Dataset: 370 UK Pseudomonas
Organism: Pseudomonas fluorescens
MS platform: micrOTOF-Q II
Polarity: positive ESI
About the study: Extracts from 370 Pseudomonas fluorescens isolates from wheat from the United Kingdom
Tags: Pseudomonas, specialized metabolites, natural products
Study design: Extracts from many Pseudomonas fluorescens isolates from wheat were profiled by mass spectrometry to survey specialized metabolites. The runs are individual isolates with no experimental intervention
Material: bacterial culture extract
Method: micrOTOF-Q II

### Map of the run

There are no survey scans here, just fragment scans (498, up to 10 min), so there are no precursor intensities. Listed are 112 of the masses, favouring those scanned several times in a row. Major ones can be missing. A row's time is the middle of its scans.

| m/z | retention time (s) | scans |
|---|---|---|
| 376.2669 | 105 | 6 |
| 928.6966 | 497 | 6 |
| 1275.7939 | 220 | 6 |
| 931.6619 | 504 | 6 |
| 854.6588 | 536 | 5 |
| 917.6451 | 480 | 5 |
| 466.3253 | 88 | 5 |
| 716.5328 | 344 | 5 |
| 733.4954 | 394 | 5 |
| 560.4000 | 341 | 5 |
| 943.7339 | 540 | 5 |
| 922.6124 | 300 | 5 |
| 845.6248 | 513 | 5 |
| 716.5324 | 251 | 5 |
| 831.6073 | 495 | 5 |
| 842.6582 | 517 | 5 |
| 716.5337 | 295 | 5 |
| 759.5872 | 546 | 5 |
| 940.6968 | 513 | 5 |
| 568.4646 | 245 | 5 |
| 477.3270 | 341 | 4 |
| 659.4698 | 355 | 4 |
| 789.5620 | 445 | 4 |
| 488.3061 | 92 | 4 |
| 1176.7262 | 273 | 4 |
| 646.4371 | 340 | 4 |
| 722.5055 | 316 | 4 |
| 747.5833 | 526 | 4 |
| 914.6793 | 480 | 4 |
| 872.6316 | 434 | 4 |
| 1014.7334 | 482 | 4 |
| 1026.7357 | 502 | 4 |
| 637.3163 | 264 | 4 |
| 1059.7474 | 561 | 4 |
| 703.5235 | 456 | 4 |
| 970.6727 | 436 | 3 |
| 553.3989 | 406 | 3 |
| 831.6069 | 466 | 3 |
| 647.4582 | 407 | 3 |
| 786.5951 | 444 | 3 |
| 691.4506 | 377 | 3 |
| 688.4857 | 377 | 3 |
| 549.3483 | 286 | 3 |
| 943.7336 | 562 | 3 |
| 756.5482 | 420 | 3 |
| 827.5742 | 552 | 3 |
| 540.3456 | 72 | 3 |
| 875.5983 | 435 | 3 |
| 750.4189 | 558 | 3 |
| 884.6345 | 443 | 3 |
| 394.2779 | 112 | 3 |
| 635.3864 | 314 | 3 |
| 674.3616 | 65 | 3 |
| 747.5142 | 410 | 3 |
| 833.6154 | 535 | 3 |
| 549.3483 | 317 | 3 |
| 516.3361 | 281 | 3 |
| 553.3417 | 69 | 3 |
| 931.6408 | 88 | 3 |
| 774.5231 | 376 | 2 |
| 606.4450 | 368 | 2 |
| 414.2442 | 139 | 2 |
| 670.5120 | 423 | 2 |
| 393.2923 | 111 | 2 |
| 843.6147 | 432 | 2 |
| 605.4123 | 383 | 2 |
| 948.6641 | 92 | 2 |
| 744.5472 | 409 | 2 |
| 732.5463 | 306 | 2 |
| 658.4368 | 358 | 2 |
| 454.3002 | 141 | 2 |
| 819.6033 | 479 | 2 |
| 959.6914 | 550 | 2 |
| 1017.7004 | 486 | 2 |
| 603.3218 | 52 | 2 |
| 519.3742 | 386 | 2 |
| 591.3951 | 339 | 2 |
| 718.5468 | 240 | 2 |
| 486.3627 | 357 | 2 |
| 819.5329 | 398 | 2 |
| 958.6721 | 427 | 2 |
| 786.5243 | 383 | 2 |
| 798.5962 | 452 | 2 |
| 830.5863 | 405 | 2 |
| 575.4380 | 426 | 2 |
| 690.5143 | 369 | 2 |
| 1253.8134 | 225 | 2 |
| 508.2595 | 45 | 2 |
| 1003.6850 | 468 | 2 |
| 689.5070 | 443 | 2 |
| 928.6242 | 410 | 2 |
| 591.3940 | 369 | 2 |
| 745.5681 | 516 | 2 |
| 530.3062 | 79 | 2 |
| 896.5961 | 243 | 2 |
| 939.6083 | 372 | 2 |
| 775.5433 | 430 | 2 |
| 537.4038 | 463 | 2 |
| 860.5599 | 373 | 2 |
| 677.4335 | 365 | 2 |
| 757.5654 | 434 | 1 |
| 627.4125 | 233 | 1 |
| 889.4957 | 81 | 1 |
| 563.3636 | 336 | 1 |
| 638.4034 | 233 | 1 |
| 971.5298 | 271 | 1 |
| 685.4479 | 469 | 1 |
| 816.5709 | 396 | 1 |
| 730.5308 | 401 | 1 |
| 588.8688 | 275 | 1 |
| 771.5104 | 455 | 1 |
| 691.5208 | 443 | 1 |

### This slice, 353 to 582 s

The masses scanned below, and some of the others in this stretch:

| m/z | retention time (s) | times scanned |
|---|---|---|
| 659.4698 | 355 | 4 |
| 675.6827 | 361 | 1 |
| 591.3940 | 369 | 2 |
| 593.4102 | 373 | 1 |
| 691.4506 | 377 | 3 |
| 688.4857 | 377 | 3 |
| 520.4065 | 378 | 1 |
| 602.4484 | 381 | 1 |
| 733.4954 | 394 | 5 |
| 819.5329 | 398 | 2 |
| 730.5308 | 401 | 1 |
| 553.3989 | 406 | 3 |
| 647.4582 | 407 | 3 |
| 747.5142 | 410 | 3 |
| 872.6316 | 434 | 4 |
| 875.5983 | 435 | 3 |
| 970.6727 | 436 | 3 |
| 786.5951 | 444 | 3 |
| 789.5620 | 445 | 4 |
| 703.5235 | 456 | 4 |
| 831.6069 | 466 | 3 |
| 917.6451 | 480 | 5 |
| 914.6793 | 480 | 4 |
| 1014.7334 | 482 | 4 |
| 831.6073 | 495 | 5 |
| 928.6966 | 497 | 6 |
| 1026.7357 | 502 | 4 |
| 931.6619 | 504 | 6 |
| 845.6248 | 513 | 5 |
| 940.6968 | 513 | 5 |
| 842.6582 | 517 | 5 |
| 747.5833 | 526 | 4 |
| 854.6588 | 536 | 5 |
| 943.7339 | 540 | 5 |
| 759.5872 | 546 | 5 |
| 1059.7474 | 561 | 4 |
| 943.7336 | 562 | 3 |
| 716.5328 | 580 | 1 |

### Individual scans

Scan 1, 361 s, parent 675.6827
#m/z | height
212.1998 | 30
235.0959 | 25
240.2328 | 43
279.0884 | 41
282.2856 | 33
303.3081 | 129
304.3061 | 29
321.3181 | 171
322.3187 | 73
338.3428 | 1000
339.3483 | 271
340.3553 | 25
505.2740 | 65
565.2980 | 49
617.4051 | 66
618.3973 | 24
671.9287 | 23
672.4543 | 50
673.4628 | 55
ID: A weak lead: FA 22:1 amide, C22H43NO, [2M+H]+. Another ion of the same compound would help confirm this.
Peak formulas, by exact mass:
  240.2328 = C15H30NO+
  321.3181 = C22H41O+
  338.3428 = C22H44NO+

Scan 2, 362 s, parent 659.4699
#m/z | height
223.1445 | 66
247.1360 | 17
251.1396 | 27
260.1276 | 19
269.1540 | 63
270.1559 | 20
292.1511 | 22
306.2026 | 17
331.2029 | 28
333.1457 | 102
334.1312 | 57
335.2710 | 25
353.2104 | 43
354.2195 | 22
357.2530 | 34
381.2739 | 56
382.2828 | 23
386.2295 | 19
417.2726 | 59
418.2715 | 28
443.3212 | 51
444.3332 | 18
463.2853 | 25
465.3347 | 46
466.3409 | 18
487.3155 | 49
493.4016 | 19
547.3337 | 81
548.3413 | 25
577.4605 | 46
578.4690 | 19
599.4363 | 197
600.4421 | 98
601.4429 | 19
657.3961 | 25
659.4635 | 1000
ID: Ion C36H64N2NaO7+, likely [M+Na]+ of C36H64N2O7; structure open.
Peak formulas, by exact mass:
  306.2026 = C16H29NNaO3+
  386.2295 = C21H33NNaO4+
  463.2853 = C25H39N2O6+
  487.3155 = C26H44N2NaO5+ (C10H20O2 lost)
  547.3337 = C28H48N2NaO7+ (C8H16 lost)
  599.4363 = C34H60N2NaO5+ (C2H4O2 lost)
  659.4635 = C36H64N2NaO7+ (precursor)

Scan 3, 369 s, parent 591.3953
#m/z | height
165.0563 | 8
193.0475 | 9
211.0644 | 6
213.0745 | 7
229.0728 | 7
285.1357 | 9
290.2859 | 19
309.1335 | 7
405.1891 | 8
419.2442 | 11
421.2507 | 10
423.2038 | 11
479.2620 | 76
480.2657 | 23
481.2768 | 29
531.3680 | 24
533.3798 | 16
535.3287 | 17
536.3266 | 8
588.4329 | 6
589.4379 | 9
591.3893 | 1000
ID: Losses from the precursor: C4H8 to 535.3287, C2H4O2 to 531.3680.

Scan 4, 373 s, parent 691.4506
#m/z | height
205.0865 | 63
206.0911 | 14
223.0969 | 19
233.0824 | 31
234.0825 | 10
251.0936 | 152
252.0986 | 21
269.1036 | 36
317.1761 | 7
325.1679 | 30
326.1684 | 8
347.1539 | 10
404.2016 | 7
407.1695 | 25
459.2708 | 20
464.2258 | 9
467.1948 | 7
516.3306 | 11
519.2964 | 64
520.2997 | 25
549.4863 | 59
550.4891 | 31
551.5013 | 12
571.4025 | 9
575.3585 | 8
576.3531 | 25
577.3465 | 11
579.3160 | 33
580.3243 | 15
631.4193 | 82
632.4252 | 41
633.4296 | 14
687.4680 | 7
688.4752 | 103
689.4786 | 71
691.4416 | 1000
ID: Ion formula probably C37H64NaO10+.
Peak formulas, by exact mass:
  205.0865 = C12H13O3+
  223.0969 = C12H15O4+
  233.0824 = C13H13O4+
  251.0936 = C13H15O5+
  269.1036 = C13H17O6+
  317.1761 = C19H25O4+
  325.1679 = C17H25O6+
  407.1695 = C19H28NaO8+
  459.2708 = C25H40NaO6+
  519.2964 = C27H44NaO8+ (C10H20O2 lost)
  575.3585 = C31H52NaO8+ (C6H12O2 lost)
  579.3160 = C29H48NaO10+ (C8H16 lost)
  691.4416 = C37H64NaO10+ (precursor)

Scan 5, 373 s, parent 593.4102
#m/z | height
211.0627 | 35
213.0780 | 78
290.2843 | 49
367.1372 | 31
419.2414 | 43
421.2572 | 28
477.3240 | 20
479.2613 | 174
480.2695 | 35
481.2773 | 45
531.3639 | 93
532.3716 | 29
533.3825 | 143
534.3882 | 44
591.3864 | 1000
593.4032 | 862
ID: Ion formula probably C32H58NaO8+. This scan alone may not settle the call.

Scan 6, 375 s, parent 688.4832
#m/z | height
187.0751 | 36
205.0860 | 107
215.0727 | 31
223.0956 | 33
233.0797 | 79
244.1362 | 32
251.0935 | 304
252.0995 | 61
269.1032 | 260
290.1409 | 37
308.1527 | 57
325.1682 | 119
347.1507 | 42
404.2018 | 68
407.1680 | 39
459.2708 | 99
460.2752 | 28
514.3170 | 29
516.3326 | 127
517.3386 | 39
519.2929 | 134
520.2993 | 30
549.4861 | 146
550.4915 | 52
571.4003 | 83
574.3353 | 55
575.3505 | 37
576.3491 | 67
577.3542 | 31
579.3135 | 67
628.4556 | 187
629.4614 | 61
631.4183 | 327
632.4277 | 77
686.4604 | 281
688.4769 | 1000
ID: Tentative formulas, best first: C40H66NO8+ 0.13. Losses from the precursor: C2H4O2 to 628.4556.

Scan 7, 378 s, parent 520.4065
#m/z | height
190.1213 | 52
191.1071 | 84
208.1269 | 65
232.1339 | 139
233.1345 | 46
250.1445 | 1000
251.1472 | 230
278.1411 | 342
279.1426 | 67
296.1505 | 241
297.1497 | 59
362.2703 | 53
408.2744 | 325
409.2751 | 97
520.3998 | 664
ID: Tentative formulas, best first: C28H58NO5S+ 0.10.

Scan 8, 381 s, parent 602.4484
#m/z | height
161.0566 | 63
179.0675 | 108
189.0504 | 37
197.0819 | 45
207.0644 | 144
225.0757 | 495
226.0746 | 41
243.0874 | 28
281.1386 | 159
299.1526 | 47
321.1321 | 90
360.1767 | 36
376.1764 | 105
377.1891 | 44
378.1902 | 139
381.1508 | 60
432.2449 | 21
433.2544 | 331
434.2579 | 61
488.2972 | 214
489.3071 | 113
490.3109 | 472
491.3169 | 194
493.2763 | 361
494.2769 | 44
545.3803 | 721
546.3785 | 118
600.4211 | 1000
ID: Tentative formulas, best first: C36H60NO6+ 0.10.

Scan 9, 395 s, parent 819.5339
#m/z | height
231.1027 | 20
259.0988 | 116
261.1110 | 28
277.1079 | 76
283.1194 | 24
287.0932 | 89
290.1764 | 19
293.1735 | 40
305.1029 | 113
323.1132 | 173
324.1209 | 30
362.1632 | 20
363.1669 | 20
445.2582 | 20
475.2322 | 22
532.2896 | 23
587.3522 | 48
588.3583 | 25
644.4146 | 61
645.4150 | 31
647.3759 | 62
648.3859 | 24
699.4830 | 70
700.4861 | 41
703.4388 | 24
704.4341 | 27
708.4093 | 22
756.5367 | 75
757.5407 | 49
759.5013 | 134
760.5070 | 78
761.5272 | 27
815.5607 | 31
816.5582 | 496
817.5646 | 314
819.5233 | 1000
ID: Ion C44H76NaO12+, likely [M+Na]+ of C44H76O12; structure open.
Peak formulas, by exact mass:
  231.1027 = C14H15O3+
  259.0988 = C15H15O4+
  277.1079 = C15H17O5+
  283.1194 = C14H19O6+
  287.0932 = C16H15O5+
  363.1669 = C16H27O9+
  475.2322 = C24H36NaO8+
  587.3522 = C32H52NaO8+
  647.3759 = C34H56NaO10+ (C10H20O2 lost)
  703.4388 = C38H64NaO10+ (C6H12O2 lost)
  759.5013 = C42H72NaO10+ (C2H4O2 lost)
  761.5272 = C44H73O10+
  819.5233 = C44H76NaO12+ (precursor)

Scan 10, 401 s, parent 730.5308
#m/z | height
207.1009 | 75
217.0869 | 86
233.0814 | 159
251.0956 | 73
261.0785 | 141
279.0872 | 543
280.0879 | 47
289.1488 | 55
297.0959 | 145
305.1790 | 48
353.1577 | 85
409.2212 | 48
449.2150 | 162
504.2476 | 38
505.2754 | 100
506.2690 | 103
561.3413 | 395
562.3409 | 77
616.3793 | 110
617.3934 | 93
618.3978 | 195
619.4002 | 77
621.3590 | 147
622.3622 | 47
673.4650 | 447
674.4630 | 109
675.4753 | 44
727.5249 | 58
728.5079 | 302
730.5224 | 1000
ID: Tentative formulas, best first: C43H72NO8+ 0.31. Losses from the precursor: C4H8 to 674.4630.

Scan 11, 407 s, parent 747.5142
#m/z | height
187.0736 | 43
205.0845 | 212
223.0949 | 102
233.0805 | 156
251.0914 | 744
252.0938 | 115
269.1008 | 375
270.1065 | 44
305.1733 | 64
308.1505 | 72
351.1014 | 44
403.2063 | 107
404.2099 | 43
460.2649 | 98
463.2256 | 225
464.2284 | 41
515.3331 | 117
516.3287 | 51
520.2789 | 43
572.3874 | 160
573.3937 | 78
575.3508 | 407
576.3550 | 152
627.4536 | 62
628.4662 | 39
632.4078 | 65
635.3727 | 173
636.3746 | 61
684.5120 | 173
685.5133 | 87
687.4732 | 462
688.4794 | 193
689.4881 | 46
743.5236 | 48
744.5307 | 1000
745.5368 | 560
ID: Ion formula probably C41H72NaO10+.
Peak formulas, by exact mass:
  463.2256 = C23H36NaO8+
  515.3331 = C29H48NaO6+
  575.3508 = C31H52NaO8+ (C10H20O2 lost)
  635.3727 = C33H56NaO10+ (C8H16 lost)
  687.4732 = C39H68NaO8+ (C2H4O2 lost)

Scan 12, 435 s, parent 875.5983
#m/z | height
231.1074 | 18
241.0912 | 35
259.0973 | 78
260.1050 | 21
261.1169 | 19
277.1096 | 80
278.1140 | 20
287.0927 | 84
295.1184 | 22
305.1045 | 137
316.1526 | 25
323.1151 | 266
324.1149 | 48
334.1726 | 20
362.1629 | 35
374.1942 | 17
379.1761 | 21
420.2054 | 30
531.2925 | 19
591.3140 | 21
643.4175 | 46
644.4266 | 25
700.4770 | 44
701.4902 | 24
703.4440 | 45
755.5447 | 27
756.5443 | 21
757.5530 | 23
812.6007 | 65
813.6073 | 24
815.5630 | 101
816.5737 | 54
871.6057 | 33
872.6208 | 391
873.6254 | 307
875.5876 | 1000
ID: Ion formula probably C48H84NaO12+.
Peak formulas, by exact mass:
  241.0912 = C8H17O8+
  259.0973 = C15H15O4+
  277.1096 = C15H17O5+
  287.0927 = C16H15O5+
  323.1151 = C16H19O7+
  531.2925 = C28H44NaO8+
  591.3140 = C30H48NaO10+
  643.4175 = C36H60NaO8+
  703.4440 = C38H64NaO10+ (C10H20O2 lost)
  815.5630 = C46H80NaO10+ (C2H4O2 lost)
  875.5876 = C48H84NaO12+ (precursor)

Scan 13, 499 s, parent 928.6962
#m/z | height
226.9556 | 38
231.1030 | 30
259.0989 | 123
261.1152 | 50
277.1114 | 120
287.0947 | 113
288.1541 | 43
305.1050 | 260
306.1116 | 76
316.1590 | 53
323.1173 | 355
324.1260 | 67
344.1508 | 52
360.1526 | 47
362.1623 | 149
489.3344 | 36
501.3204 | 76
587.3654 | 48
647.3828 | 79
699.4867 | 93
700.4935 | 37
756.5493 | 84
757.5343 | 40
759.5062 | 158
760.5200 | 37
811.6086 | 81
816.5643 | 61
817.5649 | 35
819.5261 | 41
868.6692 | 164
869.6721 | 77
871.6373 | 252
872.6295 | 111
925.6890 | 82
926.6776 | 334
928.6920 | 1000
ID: Losses from the precursor: C4H8 to 872.6295, C2H4O2 to 868.6692.

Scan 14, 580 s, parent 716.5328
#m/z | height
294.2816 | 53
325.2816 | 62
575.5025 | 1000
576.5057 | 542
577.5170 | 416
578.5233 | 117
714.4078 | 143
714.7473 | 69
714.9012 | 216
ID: Tentative formulas, best first: C39H74NO10+ 0.20.

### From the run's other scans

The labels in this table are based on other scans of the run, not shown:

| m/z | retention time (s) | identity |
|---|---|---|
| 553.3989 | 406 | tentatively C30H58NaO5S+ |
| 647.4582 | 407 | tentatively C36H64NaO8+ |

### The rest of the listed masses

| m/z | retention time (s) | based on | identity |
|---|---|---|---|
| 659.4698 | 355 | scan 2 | probably C36H64N2O7 [M+Na]+ |
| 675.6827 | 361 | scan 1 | tentatively FA 22:1 amide, C22H43NO [2M+H]+, usually a lab contaminant |
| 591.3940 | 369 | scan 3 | no label |
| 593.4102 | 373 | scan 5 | tentatively C32H58NaO8+ |
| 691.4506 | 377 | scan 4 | tentatively C37H64NaO10+ |
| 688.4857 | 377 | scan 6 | no label |
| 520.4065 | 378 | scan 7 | no label |
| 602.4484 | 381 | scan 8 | no label |
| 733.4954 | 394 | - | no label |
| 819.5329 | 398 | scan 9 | probably C44H76O12 [M+Na]+ |
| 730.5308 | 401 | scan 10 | no label |
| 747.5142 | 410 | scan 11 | tentatively C41H72NaO10+ |
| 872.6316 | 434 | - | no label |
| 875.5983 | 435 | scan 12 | tentatively C48H84NaO12+ |
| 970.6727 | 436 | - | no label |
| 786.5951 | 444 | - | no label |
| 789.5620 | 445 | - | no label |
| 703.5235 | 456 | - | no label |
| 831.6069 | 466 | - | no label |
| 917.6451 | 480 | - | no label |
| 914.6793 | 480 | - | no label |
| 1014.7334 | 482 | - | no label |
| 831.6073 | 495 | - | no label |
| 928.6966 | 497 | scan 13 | no label |
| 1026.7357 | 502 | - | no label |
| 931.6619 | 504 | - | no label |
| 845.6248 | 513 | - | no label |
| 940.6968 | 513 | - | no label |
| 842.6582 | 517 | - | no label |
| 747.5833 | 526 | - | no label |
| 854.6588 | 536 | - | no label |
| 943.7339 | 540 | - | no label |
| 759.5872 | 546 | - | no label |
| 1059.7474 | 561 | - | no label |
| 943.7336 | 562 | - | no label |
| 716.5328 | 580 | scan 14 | no label |